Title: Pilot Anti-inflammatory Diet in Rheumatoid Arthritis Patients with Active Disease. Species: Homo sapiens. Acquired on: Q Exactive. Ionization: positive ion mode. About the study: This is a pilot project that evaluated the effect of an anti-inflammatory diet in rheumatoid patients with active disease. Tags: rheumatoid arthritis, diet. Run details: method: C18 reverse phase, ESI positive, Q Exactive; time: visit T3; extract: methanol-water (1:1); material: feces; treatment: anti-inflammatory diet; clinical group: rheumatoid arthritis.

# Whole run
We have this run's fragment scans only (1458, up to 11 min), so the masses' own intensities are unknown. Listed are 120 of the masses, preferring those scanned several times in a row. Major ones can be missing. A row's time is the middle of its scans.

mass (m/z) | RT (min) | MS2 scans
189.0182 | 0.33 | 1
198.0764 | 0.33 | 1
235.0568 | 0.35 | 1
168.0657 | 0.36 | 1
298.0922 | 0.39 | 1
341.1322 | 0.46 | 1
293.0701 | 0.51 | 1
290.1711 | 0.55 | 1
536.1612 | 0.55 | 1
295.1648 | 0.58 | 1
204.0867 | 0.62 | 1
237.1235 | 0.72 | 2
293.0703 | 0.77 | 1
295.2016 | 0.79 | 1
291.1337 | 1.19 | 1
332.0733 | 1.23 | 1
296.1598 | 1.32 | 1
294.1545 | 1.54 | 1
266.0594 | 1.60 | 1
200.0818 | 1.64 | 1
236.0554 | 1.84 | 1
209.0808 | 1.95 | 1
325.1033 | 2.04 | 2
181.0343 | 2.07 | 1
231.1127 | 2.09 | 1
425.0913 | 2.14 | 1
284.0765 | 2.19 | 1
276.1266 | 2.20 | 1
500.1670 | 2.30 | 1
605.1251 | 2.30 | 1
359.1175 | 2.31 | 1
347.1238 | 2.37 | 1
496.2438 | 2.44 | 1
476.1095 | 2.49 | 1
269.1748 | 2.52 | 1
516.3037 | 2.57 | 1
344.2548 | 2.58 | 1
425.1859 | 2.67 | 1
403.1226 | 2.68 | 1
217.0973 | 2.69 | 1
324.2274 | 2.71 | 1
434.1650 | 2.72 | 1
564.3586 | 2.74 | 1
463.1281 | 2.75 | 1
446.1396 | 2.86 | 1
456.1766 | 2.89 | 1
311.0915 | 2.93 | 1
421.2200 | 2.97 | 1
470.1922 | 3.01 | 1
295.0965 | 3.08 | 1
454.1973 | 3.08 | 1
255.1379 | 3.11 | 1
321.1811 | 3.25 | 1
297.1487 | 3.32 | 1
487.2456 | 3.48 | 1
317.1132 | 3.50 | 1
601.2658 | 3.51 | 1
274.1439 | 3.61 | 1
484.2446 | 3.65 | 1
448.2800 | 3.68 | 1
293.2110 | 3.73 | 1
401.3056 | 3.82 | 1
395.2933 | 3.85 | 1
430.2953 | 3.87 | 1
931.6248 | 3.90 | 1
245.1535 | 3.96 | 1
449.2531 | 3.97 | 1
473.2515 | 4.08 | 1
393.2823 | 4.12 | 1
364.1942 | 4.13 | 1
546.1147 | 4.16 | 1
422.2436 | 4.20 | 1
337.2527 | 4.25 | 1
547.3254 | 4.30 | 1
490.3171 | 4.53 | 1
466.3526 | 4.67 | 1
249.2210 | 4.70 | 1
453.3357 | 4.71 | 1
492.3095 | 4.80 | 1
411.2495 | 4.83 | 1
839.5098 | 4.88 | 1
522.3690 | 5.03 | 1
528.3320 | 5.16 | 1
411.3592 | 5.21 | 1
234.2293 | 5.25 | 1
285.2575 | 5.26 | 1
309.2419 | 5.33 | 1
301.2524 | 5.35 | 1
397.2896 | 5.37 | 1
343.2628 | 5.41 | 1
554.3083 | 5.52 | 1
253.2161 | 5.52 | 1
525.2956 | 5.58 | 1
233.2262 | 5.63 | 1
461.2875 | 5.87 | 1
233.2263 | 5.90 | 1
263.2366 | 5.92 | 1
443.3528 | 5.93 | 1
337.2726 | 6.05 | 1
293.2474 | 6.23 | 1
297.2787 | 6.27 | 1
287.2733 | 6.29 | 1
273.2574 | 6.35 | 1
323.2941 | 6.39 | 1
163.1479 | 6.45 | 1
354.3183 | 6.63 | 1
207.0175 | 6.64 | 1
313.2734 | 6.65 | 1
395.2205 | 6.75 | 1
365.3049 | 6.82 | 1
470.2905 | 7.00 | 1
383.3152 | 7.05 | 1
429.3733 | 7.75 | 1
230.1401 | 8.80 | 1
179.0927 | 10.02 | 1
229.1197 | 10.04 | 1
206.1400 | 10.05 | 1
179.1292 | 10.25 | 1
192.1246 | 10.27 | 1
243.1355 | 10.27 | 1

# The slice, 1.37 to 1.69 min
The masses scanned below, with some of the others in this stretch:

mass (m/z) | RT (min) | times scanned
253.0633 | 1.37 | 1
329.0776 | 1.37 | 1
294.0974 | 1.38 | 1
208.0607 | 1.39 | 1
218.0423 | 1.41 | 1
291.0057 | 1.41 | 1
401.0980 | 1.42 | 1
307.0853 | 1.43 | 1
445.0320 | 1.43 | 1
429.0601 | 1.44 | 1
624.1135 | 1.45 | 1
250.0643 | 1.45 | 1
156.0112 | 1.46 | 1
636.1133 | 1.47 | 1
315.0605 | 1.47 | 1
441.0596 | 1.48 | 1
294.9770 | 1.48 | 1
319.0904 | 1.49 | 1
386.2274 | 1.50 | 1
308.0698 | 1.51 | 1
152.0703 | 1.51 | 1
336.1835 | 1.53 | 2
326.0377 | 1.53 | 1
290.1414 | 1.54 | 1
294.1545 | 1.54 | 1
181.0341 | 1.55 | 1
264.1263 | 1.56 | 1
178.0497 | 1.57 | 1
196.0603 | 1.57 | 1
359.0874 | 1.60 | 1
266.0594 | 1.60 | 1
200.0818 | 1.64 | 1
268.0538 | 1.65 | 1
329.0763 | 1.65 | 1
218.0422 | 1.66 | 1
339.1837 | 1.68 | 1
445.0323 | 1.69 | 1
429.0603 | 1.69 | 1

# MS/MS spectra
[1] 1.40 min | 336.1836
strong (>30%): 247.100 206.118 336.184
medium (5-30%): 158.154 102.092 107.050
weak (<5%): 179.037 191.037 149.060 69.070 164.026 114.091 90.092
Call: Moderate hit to Hydroxychloroquine, C(CCC(C)Nc1ccnc2cc(Cl)ccc12)N(CC)CCO; C18H26ClN3O as [M+H]+. The formula is firmer than the structure. Compound class: Organoheterocyclic compounds > Quinolines and derivatives.
Peaks:
336.184: precursor
247.100: C14H16ClN2+ (C4H11NO lost)
191.037: C10H8ClN2+
179.037: C9H8ClN2+
164.026: C9H7ClN+
158.154: C9H20NO+
102.092: C5H12NO+
90.092: C4H12NO+
69.070: C5H9+

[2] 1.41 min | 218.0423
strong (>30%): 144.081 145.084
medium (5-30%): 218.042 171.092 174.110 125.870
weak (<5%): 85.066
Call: Ion formula C9H9NNaO4+; adduct and structure open. Another ion of the same compound would help confirm this. Some main peaks are unassigned, so the spectrum may be mixed.

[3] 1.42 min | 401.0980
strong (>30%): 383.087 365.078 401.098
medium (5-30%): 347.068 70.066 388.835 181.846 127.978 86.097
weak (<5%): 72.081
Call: Formula only (level 4): C19H16N2O8, [M+H]+.
Peaks:
401.098: precursor
383.087: C19H15N2O7+ (H2O lost)
365.078: C19H13N2O6+ (2 H2O lost)
347.068: C19H11N2O5+ (3 H2O lost)
70.066: C4H8N+

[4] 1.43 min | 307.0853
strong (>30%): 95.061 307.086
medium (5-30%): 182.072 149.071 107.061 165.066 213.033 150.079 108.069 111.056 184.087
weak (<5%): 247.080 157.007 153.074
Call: Tentative composition C13H15N4O3S+.
Peaks:
307.086: precursor
213.033: C8H9N2O3S+ (C5H6N2 lost)
184.087: C11H10N3+
182.072: C11H8N3+
165.066: C8H9N2O2+
157.007: C5H5N2O2S+
149.071: C8H9N2O+
111.056: C5H7N2O+
107.061: C6H7N2+
95.061: C5H7N2+

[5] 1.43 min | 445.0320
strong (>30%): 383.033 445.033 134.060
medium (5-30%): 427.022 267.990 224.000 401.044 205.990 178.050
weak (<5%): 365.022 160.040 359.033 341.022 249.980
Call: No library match. Formula: undetermined. Neutral losses: H2O to 427.022, CO2 to 401.044.

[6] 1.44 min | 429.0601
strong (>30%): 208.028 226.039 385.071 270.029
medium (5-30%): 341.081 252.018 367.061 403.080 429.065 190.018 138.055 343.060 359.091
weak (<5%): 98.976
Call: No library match. Formula: undetermined. Neutral losses: CO2 to 385.071. Small ions: 138.055 C7H8NO2+.

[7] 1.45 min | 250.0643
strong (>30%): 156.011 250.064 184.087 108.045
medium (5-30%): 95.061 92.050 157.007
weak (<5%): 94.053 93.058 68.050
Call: [M+H]+, C11H11N3O2S, Nc1ccc(S(=O)(=O)Nc2ccccn2)cc1, Sulfapyridine [level 2]. Belongs to Benzene and substituted derivatives.
Peaks:
250.064: precursor
184.087: C11H10N3+ (H2O2S lost)
157.007: C5H5N2O2S+ (C6H7N lost)
156.011: C6H6NO2S+ (C5H6N2 lost)
108.045: C6H6NO+
95.061: C5H7N2+
92.050: C6H6N+

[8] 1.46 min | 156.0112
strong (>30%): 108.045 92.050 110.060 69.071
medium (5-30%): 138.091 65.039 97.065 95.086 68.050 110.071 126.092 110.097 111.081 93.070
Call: Sulfanilic acid, Nc1ccc(S(=O)(=O)O)cc1; C6H7NO3S, [M+H-H2O]+. No standard was run. Class: Benzene and substituted derivatives. A better scan would help confirm this.
Peaks:
108.045: C6H6NO+ (OS lost)
92.050: C6H6N+ (O2S lost)
68.050: C4H6N+ (C2O2S lost)
65.039: C5H5+ (CHNO2S lost)
Possible structures for C6H7NO3S [M+H-H2O]+ (probability):
0.93 Sulfanilic acid, Nc1ccc(S(=O)(=O)O)cc1
0.07 other

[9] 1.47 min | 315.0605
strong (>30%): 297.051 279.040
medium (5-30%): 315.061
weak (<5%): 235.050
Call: Likely formula C15H10N2O6 ([M+H]+, ion C15H11N2O6+).
Peaks:
315.061: precursor
297.051: C15H9N2O5+ (H2O lost)

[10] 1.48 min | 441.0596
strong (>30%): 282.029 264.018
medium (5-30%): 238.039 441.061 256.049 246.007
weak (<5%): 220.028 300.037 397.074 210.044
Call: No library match. Formula candidates: C20H14ClN4O6+, score 0.11.

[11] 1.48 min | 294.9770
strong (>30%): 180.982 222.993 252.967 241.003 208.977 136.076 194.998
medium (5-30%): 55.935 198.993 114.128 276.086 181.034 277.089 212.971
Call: Probably not a sample metabolite as such: iron adduct ion, FeC10H9NO6+.

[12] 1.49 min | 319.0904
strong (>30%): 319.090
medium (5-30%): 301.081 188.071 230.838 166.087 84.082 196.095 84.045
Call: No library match. Formula candidates: C13H16N2NaO6+, score 0.45. Neutral losses: H2O to 301.081. Small ions: 166.087 C9H12NO2+, 84.045 C4H6NO+. Often a marker: 84.045 (glutamate or glutamine fragment); isomers are possible.

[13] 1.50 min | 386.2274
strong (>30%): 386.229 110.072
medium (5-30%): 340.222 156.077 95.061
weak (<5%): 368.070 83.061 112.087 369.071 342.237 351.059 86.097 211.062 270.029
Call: Level 3: related to the [M+H]+ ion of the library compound, CCCCCC(C)NC(Cc1cnc[nH]1)C(=O)O, with +C5H8O4 (+132.0423 Da). Ion C18H32N3O6+, neutral C18H31N3O6. The scaffold is a hypothesis.
Peaks:
386.229: precursor
340.222: C17H30N3O4+ (CH2O2 lost)
156.077: C6H10N3O2+
112.087: C5H10N3+
110.072: C5H8N3+
95.061: C5H7N2+
83.061: C4H7N2+

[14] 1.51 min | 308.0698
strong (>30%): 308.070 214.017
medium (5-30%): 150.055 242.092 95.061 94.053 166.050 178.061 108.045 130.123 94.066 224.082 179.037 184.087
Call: Likely formula C13H13N3O4S ([M+H]+, ion C13H14N3O4S+). Class: Benzene and substituted derivatives.
Peaks:
308.070: precursor
242.092: C13H12N3O2+ (H2O2S lost)
224.082: C13H10N3O+
214.017: C8H8NO4S+ (C5H6N2 lost)
184.087: C11H10N3+
178.061: C8H8N3O2+
166.050: C8H8NO3+
150.055: C8H8NO2+
108.045: C6H6NO+
95.061: C5H7N2+
94.066: C6H8N+
94.053: C5H6N2+•
Possible structures for C13H13N3O4S [M+H]+ (probability):
0.22 O=C(CO)Nc1ccc(S(=O)(=O)Nc2ccccn2)cc1 (in silico)
0.78 other

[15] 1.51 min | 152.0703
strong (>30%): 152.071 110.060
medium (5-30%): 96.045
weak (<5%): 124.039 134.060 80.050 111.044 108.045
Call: Ion formula C8H10NO2+; adduct and structure open.
Peaks:
152.071: precursor
134.060: C8H8NO+ (H2O lost)
124.039: C6H6NO2+ (C2H4 lost)
110.060: C6H8NO+ (C2H2O lost)
96.045: C5H6NO+ (C3H4O lost)

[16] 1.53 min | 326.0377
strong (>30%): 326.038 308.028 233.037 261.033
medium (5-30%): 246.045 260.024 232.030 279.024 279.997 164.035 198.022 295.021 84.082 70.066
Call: Likely Urothion, CSc1c(C(O)CO)sc2nc3nc(N)[nH]c(=O)c3nc12 (C11H11N5O3S2, [M+H]+). Class: Pteridines and derivatives.
Peaks:
326.038: precursor
308.028: C11H10N5O2S2+ (H2O lost)
261.033: C10H7N5O2S+•
260.024: C10H6N5O2S+
246.045: C10H8N5OS+ (CH4O2S lost)
233.037: C9H7N5OS+•
232.030: C9H6N5OS+ (C2H6O2S lost)
198.022: C8H8NO3S+
164.035: C8H6NO3+
70.066: C4H8N+
Possible structures for C11H11N5O3S2 [M+H]+ (probability):
0.74 Urothion, CSc1c(C(O)CO)sc2nc3nc(N)[nH]c(=O)c3nc12
0.26 other

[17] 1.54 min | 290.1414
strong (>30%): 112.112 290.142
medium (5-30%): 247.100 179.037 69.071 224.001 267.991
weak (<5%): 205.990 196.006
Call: Ion formula C16H21ClN3+; adduct and structure open. Class: Quinolines and derivatives.
Peaks:
290.142: precursor
247.100: C14H16ClN2+ (C2H5N lost)
179.037: C9H8ClN2+
112.112: C7H14N+
69.071: C5H9+

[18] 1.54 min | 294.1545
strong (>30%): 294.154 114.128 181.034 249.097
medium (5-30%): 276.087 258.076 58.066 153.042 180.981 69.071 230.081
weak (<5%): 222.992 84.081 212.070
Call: Tentative composition C12H24NO7+. The call may need more than this one scan.
Peaks:
294.154: precursor
249.097: C10H17O7+ (C2H7N lost)
181.034: C5H9O7+
69.071: C5H9+

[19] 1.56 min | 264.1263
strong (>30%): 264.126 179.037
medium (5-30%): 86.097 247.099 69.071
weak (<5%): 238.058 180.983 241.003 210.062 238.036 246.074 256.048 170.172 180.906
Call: Likely Didesethyl Chloroquine, CC(CCCN)Nc1ccnc2cc(Cl)ccc12 (C14H18ClN3, [M+H]+). Class: Quinolines and derivatives.
Peaks:
264.126: precursor
179.037: C9H8ClN2+ (C5H11N lost)
86.097: C5H12N+
69.071: C5H9+
Possible structures for C14H18ClN3 [M+H]+ (probability):
0.83 Didesethyl Chloroquine, CC(CCCN)Nc1ccnc2cc(Cl)ccc12
0.17 other

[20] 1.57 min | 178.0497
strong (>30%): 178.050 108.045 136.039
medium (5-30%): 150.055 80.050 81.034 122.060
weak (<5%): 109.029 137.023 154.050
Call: Ion formula C9H8NO3+; adduct and structure open. Class: Benzene and substituted derivatives.
Peaks:
178.050: precursor
150.055: C8H8NO2+ (CO lost)
137.023: C7H5O3+ (C2H3N lost)
136.039: C7H6NO2+ (C2H2O lost)
122.060: C7H8NO+ (C2O2 lost)
109.029: C6H5O2+ (C3H3NO lost)
108.045: C6H6NO+ (C3H2O2 lost)
81.034: C5H5O+ (C4H3NO2 lost)
80.050: C5H6N+ (C4H2O3 lost)

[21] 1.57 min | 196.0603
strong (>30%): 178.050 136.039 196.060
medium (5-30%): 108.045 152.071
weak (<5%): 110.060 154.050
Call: Likely formula C9H9NO4 ([M+H]+, ion C9H10NO4+).
Peaks:
196.060: precursor
178.050: C9H8NO3+ (H2O lost)
152.071: C8H10NO2+ (CO2 lost)
136.039: C7H6NO2+ (C2H4O2 lost)
108.045: C6H6NO+ (C3H4O3 lost)

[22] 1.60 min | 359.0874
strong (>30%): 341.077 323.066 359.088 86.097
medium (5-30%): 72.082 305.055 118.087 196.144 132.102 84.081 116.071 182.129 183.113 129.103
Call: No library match. Formula candidates: C17H15N2O7+, score 0.88. The first would be C17H14N2O7 as [M+H]+. Under C17H15N2O7+: assigned ions: 341.077 C17H13N2O6+, 323.066 C17H11N2O5+, 305.055 C17H9N2O4+. Neutral losses: H2O to 341.077, 2 H2O to 323.066.

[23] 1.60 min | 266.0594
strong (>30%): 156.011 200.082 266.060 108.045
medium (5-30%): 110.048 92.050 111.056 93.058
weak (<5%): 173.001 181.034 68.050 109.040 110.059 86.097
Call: Likely formula C11H11N3O3S ([M+H]+, ion C11H12N3O3S+). Class: Benzene and substituted derivatives.
Peaks:
266.060: precursor
200.082: C11H10N3O+ (H2O2S lost)
173.001: C5H5N2O3S+ (C6H7N lost)
156.011: C6H6NO2S+
111.056: C5H7N2O+
110.048: C5H6N2O+•
108.045: C6H6NO+
92.050: C6H6N+
Possible structures for C11H11N3O3S [M+H]+ (probability):
0.36 5-Hydroxysulfapyridine, Nc1ccc(S(=O)(=O)Nc2ccc(O)cn2)cc1
0.05 Nc1ccc(S(=O)(=O)Nc2ncccc2O)cc1 (in silico)
0.59 other

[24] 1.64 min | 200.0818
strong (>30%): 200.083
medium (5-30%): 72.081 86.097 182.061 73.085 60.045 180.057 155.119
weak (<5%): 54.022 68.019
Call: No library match. Formula: undetermined.

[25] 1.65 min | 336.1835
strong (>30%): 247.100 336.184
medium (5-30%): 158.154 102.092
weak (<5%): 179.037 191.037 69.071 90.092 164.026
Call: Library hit: Hydroxychloroquine; C18H26ClN3O; [M+H]+; CCN(CCO)CCCC(C)Nc1ccnc2cc(Cl)ccc12. Class: Quinolines and derivatives.
Peaks:
336.184: precursor
247.100: C14H16ClN2+ (C4H11NO lost)
191.037: C10H8ClN2+
179.037: C9H8ClN2+
164.026: C9H7ClN+
158.154: C9H20NO+
102.092: C5H12NO+
90.092: C4H12NO+
69.071: C5H9+

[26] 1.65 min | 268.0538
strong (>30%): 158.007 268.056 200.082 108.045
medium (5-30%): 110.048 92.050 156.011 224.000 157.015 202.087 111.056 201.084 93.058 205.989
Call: Level 4: C14H9N3OS | [M+H]+.
Peaks:
268.056: precursor
108.045: C6H6NO+
92.050: C6H6N+

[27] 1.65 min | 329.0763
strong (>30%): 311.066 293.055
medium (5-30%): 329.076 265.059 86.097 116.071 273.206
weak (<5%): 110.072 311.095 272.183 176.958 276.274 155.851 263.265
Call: Likely formula C16H12N2O6 ([M+H]+, ion C16H13N2O6+).
Peaks:
329.076: precursor
311.066: C16H11N2O5+ (H2O lost)
293.055: C16H9N2O4+ (2 H2O lost)
Possible structures for C16H12N2O6 [M+H]+ (probability):
0.25 Actinocin, Cc1c2oc3c(C)ccc(C(=O)O)c3nc-2c(C(=O)O)c(N)c1=O
0.08 O=C(O)c1cccc(N=CC=Nc2cccc(C(=O)O)c2O)c1O
0.06 O=C(O)c1cc(N=CC=Nc2ccc(O)c(C(=O)O)c2)ccc1O
0.04 O=C(O)c1ccc(N=CC=Nc2ccc(C(=O)O)c(O)c2)cc1O
0.57 other

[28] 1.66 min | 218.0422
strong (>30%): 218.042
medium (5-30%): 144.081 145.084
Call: Ion formula C9H9NNaO4+; adduct and structure open. Another ion of the same compound would help confirm this.

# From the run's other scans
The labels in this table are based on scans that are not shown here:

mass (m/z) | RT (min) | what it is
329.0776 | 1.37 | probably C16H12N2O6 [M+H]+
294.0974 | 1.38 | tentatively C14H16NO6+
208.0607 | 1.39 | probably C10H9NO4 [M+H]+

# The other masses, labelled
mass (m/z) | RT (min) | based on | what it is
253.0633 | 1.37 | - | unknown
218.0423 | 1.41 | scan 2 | probably C9H9NNaO4+ (the spectrum may be mixed)
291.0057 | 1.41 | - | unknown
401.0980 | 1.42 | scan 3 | probably C19H16N2O8 [M+H]+
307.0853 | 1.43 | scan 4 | tentatively C13H15N4O3S+
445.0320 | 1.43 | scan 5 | unknown
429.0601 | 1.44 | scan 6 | unknown
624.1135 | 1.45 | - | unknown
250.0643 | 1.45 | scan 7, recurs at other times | putatively Sulfapyridine, C11H11N3O2S [M+H]+, often an added standard (perhaps background, or a peak's tail)
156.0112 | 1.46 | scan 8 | likely Sulfanilic acid, C6H7NO3S [M+H-H2O]+, usually a lab contaminant
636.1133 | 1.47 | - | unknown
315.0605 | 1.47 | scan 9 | probably C15H10N2O6 [M+H]+
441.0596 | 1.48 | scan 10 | unknown
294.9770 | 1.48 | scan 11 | probably an iron adduct ion
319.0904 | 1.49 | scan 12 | unknown
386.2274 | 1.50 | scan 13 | probably C18H31N3O6 [M+H]+
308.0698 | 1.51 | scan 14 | probably C13H13N3O4S [M+H]+
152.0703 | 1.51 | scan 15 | C8H10NO2+
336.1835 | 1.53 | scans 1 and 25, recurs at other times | putatively Hydroxychloroquine, C18H26ClN3O [M+H]+ (perhaps background, or a peak's tail)
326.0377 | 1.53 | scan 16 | likely Urothion, C11H11N5O3S2 [M+H]+
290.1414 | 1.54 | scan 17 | C16H21ClN3+
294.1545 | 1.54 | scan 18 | tentatively C12H24NO7+
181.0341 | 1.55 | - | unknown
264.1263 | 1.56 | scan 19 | likely Didesethyl Chloroquine, C14H18ClN3 [M+H]+
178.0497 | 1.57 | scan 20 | C9H8NO3+
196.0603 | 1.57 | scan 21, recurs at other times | probably C9H9NO4 [M+H]+ (perhaps background, or a peak's tail)
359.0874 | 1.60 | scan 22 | unknown
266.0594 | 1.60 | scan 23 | probably C11H11N3O3S [M+H]+
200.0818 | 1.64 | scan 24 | unknown
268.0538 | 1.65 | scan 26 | probably C14H9N3OS [M+H]+
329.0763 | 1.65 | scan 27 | probably C16H12N2O6 [M+H]+
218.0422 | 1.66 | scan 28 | probably C9H9NNaO4+
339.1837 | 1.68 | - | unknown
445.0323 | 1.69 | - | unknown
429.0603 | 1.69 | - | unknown